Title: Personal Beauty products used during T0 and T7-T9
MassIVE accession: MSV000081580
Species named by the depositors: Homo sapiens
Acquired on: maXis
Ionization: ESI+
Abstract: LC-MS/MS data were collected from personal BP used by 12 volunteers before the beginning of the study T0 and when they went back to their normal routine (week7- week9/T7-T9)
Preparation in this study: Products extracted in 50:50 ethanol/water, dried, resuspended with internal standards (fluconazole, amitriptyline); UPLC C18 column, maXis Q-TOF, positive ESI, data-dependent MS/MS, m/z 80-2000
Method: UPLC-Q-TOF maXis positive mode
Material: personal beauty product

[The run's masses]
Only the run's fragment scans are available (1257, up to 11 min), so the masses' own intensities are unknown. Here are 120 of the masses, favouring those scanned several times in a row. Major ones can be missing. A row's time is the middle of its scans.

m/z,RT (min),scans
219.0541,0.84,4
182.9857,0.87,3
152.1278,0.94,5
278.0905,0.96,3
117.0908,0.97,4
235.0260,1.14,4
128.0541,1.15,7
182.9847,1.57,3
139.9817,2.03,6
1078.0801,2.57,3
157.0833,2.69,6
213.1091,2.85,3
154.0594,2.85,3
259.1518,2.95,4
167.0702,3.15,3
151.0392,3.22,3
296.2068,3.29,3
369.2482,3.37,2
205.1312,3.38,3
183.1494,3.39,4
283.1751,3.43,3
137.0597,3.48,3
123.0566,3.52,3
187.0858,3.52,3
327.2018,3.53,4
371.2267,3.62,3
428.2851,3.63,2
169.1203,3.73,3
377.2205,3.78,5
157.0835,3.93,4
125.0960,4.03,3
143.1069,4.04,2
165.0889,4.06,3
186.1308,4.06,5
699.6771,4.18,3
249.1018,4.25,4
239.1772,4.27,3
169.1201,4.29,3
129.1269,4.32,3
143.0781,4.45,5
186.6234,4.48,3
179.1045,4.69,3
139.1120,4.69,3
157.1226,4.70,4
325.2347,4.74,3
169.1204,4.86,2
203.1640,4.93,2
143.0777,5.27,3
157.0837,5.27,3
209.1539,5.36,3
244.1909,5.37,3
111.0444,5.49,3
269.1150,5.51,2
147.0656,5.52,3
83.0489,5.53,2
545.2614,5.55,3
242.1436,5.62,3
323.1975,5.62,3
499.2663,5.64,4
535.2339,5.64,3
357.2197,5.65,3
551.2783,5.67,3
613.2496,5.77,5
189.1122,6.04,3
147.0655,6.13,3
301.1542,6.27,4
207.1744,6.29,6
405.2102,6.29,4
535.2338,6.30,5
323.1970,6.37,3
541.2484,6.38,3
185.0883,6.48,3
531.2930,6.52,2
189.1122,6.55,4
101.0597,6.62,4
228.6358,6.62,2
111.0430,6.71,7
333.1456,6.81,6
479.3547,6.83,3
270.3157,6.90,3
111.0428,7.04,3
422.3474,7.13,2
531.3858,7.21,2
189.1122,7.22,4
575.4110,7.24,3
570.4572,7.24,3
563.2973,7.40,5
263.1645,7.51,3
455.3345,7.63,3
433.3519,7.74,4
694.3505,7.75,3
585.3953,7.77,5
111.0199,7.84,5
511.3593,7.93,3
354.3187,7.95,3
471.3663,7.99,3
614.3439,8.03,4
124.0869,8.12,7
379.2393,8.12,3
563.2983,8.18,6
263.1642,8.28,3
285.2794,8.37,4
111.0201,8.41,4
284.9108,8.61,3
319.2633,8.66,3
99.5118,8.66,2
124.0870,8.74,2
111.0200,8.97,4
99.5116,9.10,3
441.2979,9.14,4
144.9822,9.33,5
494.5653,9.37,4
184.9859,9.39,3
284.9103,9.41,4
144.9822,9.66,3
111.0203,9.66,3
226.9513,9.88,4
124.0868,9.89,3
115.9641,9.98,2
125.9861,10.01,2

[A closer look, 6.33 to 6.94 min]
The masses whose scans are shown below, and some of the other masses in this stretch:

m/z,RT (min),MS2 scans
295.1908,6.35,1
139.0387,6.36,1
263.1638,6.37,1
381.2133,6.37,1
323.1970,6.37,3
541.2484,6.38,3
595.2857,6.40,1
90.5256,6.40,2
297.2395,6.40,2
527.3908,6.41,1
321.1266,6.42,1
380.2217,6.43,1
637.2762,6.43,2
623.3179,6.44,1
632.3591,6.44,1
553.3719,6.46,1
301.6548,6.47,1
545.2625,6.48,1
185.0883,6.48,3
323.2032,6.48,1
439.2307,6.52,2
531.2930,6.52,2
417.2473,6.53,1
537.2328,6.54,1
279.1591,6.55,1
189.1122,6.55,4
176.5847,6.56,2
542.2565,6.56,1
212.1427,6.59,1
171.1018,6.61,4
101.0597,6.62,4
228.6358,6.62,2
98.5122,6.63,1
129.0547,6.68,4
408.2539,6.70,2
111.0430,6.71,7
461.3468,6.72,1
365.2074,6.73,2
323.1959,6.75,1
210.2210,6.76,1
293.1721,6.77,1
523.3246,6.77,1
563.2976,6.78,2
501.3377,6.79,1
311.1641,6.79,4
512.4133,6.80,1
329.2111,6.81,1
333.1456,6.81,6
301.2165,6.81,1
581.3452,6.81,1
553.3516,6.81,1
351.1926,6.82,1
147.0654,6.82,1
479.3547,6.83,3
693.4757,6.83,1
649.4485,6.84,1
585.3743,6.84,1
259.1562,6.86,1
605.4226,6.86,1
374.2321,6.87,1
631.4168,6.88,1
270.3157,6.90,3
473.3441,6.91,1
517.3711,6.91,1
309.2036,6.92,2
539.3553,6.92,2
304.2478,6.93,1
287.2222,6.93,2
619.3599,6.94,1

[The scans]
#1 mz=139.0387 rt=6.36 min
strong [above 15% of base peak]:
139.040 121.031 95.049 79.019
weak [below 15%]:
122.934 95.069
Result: Ion C7H7O3+, likely [M+H]+ of C7H6O3; structure open.
Peaks:
  139.040 C7H7O3+ (precursor)
  95.049 C6H7O+ (loss of CO2)
  79.019 C5H3O+ (loss of C2H4O2)
Chance of each structure for C7H6O3 [M+H]+:
  3-hydroxybenzoic acid, O=C(O)c1cccc(O)c1, p=0.18
  4-Hydroxybenzoic acid, O=C(O)c1ccc(O)cc1, p=0.16
  1,3-dioxaspiro[3.5]nona-5,6-dien-2-one, O=C1OC2(C=C=CCC2)O1, p=0.03
  other, p=0.63

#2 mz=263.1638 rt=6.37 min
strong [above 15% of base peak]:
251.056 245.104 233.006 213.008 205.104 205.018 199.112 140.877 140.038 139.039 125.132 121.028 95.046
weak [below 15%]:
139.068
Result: Ion C16H23O3+, likely [M+H]+ of C16H22O3; structure open.

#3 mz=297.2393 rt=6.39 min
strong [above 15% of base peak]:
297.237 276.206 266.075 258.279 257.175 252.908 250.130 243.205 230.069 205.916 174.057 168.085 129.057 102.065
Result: Ion formula probably C16H34NaO3+. Another ion of the same compound would help confirm this. Much of the strong signal is not assigned to this ion.

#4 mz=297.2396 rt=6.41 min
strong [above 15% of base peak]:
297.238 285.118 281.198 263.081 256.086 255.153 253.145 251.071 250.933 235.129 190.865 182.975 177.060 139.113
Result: Ion formula probably C16H34NaO3+. Another ion of the same compound would help confirm this. Much of the strong signal is not assigned to this ion.

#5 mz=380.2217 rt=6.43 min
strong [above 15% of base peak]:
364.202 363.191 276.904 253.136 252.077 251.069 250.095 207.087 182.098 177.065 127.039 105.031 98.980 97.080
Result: Ranked ion formulas (unconfirmed): C16H34N3O5S+, score 0.30.

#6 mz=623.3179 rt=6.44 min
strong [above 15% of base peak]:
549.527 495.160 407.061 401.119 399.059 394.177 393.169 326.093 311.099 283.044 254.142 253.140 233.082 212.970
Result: Ranked ion formulas (unconfirmed): C27H53NaO12P+, score 0.29.

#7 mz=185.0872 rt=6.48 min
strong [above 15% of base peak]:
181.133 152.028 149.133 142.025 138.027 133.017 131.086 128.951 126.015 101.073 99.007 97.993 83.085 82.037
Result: No annotation.

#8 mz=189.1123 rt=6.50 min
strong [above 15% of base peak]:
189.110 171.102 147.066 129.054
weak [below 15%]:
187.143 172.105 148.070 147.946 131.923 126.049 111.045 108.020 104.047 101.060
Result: Ion C9H17O4+, likely [M+H]+ of C9H16O4; structure open.
Peaks:
  189.110 C9H17O4+ (precursor)
  171.102 C9H15O3+ (loss of H2O)
  147.066 C6H11O4+ (loss of C3H6)
  129.054 C6H9O3+ (loss of C3H8O)
  111.045 C6H7O2+
  101.060 C5H9O2+ (loss of C4H8O2)

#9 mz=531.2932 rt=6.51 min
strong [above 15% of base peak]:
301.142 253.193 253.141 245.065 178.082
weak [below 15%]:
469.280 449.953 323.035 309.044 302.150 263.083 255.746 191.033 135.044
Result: Ranked ion formulas (unconfirmed): C30H43O8+, score 0.08.

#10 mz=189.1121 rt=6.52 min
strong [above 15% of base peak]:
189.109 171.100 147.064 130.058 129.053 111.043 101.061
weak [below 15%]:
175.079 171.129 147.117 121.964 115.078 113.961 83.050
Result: Ion C9H17O4+, likely [M+H]+ of C9H16O4; structure open. This scan alone may not settle the call.
Peaks:
  171.100 C9H15O3+ (loss of H2O)
  147.064 C6H11O4+ (loss of C3H6)
  129.053 C6H9O3+ (loss of C3H8O)
  111.043 C6H7O2+
  101.061 C5H9O2+ (loss of C4H8O2)
  83.050 C5H7O+

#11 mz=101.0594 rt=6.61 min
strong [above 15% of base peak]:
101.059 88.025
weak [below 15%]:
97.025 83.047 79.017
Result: Ion formula probably C5H9O2+. This scan alone may not settle the call.

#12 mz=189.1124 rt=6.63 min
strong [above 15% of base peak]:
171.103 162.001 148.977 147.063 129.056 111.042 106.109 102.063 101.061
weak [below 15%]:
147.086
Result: Ion formula probably C9H17O4+. This scan alone may not settle the call. Much of the strong signal is not assigned to this ion.

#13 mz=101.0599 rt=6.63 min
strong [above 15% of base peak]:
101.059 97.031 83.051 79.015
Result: Ion formula probably C5H9O2+. This scan alone may not settle the call.

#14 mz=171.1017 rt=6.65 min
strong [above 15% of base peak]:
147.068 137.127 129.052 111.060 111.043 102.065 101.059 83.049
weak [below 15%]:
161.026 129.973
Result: The ion is C9H15O3+. This scan alone may not settle the call.
Peaks:
  111.043 C6H7O2+ (loss of C3H8O)
  101.059 C5H9O2+ (loss of C4H6O)
  83.049 C5H7O+ (loss of C4H8O2)

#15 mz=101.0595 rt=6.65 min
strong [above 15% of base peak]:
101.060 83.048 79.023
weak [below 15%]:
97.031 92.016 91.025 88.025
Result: Ion formula probably C5H9O2+. This scan alone may not settle the call.

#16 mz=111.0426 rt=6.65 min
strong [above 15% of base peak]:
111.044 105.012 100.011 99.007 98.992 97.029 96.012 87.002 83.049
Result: No confident match or formula.

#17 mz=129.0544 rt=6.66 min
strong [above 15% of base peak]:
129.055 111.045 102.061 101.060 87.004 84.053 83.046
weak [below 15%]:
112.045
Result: Ion C6H9O3+, likely [M+H]+ of C6H8O3; structure open. This scan alone may not settle the call.
Peaks:
  129.055 C6H9O3+ (precursor)
  111.045 C6H7O2+ (loss of H2O)
  101.060 C5H9O2+ (loss of CO)
Chance of each structure for C6H8O3 [M+H]+:
  3-(2-hydroxyethyl)-2H-furan-5-one, O=C1C=C(CCO)CO1, p=0.07
  2-methyl-3-oxooxolane-2-carbaldehyde, CC1(C=O)OCCC1=O, p=0.04
  5-hydroxy-6-methyl-4H-pyran-3-one, CC1=C(O)CC(=O)CO1, p=0.03
  other, p=0.86

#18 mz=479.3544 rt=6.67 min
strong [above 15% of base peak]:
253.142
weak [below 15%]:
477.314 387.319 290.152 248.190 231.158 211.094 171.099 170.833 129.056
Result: Ion C25H51O8+, likely [M+H]+ of C25H50O8; structure open. This scan alone may not settle the call.
Peaks:
  253.142 C14H21O4+
  231.158 C12H23O4+
  129.056 C6H9O3+

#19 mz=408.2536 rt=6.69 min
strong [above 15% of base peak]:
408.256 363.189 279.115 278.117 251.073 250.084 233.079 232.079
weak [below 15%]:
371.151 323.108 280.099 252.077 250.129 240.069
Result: Ion formula probably C26H34NO3+.

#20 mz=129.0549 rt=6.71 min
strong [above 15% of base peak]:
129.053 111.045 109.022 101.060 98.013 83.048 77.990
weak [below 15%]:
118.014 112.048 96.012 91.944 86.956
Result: Ion C6H9O3+, likely [M+H]+ of C6H8O3; structure open. This scan alone may not settle the call.
Peaks:
  129.053 C6H9O3+ (precursor)
  111.045 C6H7O2+ (loss of H2O)
  101.060 C5H9O2+ (loss of CO)
  83.048 C5H7O+ (loss of CH2O2)

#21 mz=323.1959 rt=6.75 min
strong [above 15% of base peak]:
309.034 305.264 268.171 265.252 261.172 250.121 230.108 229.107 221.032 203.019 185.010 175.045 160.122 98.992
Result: Ion formula probably C20H28NaO2+. Another ion of the same compound would help confirm this. Much of the strong signal is not assigned to this ion.

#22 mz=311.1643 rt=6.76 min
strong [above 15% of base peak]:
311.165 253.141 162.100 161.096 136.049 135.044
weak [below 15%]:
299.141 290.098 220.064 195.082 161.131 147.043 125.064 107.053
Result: [M+H]+ of C20H22O3; a weak lead is Avobenzone, COc1ccc(C(=O)CC(=O)c2ccc(C(C)(C)C)cc2)cc1 or something close to it. Class: Linear 1,3-diarylpropanoids.
Peaks:
  311.165 C20H23O3+ (precursor)
  161.131 C12H17+
  161.096 C11H13O+
  147.043 C9H7O2+
  135.044 C8H7O2+
Chance of each structure for C20H22O3 [M+H]+:
  Avobenzone, COc1ccc(C(=O)CC(=O)c2ccc(C(C)(C)C)cc2)cc1, p=0.34
  1-(3-tert-butylphenyl)-3-(4-methoxyphenyl)propane-1,3-dione, COc1ccc(C(=O)CC(=O)c2cccc(C(C)(C)C)c2)cc1, p=0.15
  other, p=0.51

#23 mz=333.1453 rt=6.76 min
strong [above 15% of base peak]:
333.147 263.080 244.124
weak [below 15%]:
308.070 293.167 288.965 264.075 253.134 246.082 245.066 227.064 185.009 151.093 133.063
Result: The ion is C20H22NaO3+. Another ion of the same compound would help confirm this.

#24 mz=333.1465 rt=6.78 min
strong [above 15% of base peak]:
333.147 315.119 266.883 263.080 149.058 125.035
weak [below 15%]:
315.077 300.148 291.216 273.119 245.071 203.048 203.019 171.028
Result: The ion is C20H22NaO3+. Another ion of the same compound would help confirm this.

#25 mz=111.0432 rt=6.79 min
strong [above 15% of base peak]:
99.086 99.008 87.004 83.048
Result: The ion is C6H7O2+. May be an in-source fragment.

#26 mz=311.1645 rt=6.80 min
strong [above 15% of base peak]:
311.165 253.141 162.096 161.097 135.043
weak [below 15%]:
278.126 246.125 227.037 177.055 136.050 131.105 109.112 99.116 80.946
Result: [M+H]+ of C20H22O3; best candidate, uncertain: Avobenzone, COc1ccc(C(=O)CC(=O)c2ccc(C(C)(C)C)cc2)cc1. Class: Linear 1,3-diarylpropanoids.
Peaks:
  311.165 C20H23O3+ (precursor)
  177.055 C10H9O3+
  161.097 C11H13O+
  135.043 C8H7O2+
  99.116 C7H15+
Chance of each structure for C20H22O3 [M+H]+:
  Avobenzone, COc1ccc(C(=O)CC(=O)c2ccc(C(C)(C)C)cc2)cc1, p=0.61
  other, p=0.39

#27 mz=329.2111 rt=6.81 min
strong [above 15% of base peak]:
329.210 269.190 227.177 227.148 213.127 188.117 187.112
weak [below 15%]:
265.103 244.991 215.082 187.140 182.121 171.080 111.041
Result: Ion C21H29O3+, likely [M+H]+ of C21H28O3; structure open.

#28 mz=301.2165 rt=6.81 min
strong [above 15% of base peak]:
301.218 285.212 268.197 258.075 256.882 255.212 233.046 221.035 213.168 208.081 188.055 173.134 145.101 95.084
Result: Ion formula probably C20H29O2+. Much of the strong signal is not assigned to this ion.

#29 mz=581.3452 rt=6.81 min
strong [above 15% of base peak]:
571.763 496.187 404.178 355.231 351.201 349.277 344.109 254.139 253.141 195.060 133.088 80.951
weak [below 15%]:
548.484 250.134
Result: Ranked ion formulas (unconfirmed): C30H49N2O9+, score 0.11.

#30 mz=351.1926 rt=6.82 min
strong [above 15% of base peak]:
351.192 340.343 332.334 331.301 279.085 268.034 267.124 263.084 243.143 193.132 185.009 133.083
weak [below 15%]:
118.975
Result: Elutes with scan 27, and together they fit one molecule, C21H28O3, as [M+H]+ there and [M+Na]+ here. The ion is then C21H28NaO3+.

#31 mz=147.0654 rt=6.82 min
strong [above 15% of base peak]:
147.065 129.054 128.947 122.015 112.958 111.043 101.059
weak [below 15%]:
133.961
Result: Ion C6H11O4+, likely [M+H]+ of C6H10O4; structure open. Class: Fatty Acyls.
Peaks:
  147.065 C6H11O4+ (precursor)
  129.054 C6H9O3+ (loss of H2O)
  111.043 C6H7O2+ (loss of 2 H2O)
  101.059 C5H9O2+ (loss of CH2O2)

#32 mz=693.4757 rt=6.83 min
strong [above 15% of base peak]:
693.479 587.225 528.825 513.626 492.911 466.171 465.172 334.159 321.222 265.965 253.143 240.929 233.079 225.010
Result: Ion formula probably C34H70NaO12+. Another ion of the same compound would help confirm this. Much of the strong signal is not assigned to this ion.

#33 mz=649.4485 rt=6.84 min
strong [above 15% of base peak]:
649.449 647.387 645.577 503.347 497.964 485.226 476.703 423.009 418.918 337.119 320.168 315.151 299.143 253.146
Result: The ion is C32H66NaO11+. Another ion of the same compound would help confirm this. Much of the strong signal is not assigned to this ion.

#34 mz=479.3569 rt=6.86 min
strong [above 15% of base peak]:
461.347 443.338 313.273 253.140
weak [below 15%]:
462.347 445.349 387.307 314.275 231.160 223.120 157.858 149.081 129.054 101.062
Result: Ion formula probably C25H51O8+. This scan alone may not settle the call. Much of the strong signal is not assigned to this ion.

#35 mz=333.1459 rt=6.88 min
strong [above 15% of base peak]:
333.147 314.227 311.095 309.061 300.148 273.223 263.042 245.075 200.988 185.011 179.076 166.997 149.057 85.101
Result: The ion is C20H22NaO3+. Another ion of the same compound would help confirm this. Much of the strong signal is not assigned to this ion.

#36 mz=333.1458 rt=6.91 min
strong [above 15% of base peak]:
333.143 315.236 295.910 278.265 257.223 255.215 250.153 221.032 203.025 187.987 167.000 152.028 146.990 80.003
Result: The ion is C20H22NaO3+. Another ion of the same compound would help confirm this. Much of the strong signal is not assigned to this ion.

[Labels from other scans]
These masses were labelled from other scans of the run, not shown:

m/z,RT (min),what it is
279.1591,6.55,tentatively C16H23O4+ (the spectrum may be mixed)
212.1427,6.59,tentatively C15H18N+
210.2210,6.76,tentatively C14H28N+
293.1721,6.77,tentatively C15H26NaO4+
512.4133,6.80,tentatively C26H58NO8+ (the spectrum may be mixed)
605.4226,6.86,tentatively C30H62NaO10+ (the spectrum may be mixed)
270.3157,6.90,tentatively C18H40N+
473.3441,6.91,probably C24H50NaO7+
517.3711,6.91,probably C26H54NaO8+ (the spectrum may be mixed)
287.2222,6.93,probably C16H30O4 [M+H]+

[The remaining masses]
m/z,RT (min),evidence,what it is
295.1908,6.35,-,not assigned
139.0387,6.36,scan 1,probably C7H6O3 [M+H]+
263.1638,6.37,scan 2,probably C16H22O3 [M+H]+
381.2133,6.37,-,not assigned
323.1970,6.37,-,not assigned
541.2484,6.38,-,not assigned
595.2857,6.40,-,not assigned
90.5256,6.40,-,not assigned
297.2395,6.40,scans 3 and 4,tentatively C16H34NaO3+ (the spectrum may be mixed)
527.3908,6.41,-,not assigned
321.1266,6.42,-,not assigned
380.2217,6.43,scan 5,not assigned
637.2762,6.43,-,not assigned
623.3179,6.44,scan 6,not assigned
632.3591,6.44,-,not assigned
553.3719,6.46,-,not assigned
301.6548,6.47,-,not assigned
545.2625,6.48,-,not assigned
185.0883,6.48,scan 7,not assigned
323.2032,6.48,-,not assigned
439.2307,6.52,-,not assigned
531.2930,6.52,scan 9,not assigned
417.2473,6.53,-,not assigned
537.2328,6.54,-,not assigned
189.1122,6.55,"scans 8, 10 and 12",probably C9H16O4 [M+H]+
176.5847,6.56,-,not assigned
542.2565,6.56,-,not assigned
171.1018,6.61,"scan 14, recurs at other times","probably C9H15O3+ (perhaps background, or a peak's tail)"
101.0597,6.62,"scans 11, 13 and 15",tentatively C5H9O2+
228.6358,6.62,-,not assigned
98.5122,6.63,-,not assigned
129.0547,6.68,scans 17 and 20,probably C6H8O3 [M+H]+
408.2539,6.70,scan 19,tentatively C26H34NO3+
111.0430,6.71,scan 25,probably C6H7O2+
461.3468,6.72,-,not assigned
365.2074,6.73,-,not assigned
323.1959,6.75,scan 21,tentatively C20H28NaO2+ (the spectrum may be mixed)
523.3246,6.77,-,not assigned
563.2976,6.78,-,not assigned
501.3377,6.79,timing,probably [M+Na]+ of the molecule that gives 479.3547 (C25H50O8)
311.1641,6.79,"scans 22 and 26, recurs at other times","tentatively Avobenzone or an isomer, C20H22O3 [M+H]+ (perhaps background, or a peak's tail)"
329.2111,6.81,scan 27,probably C21H28O3 [M+H]+
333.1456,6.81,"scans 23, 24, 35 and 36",probably C20H22NaO3+
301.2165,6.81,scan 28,tentatively C20H29O2+ (the spectrum may be mixed)
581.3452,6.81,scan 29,not assigned
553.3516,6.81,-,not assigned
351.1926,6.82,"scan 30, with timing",probably [M+Na]+ of the molecule that gives 329.2111 (C21H28O3)
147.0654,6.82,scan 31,probably C6H10O4 [M+H]+
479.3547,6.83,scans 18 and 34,probably C25H50O8 [M+H]+
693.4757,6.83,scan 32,tentatively C34H70NaO12+ (the spectrum may be mixed)
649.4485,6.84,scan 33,probably C32H66NaO11+ (the spectrum may be mixed)
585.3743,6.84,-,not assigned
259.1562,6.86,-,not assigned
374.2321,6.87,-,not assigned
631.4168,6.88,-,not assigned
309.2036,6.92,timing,probably [M+Na]+ of the molecule that gives 287.2222 (C16H30O4)
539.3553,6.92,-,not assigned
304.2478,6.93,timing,probably [M+NH4]+ of the molecule that gives 287.2222 (C16H30O4)
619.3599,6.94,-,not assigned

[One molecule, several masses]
- At 6.81 min, 2 masses probably come from one molecule, C21H28O3: 329.2111 [M+H]+ and 351.1926 [M+Na]+.
- At 6.83 min, 2 masses probably come from one molecule, C25H50O8: 479.3547 [M+H]+ and 501.3377 [M+Na]+.
- At 6.93 min, 3 masses probably come from one molecule, C16H30O4: 287.2222 [M+H]+, 309.2036 [M+Na]+ and 304.2478 [M+NH4]+.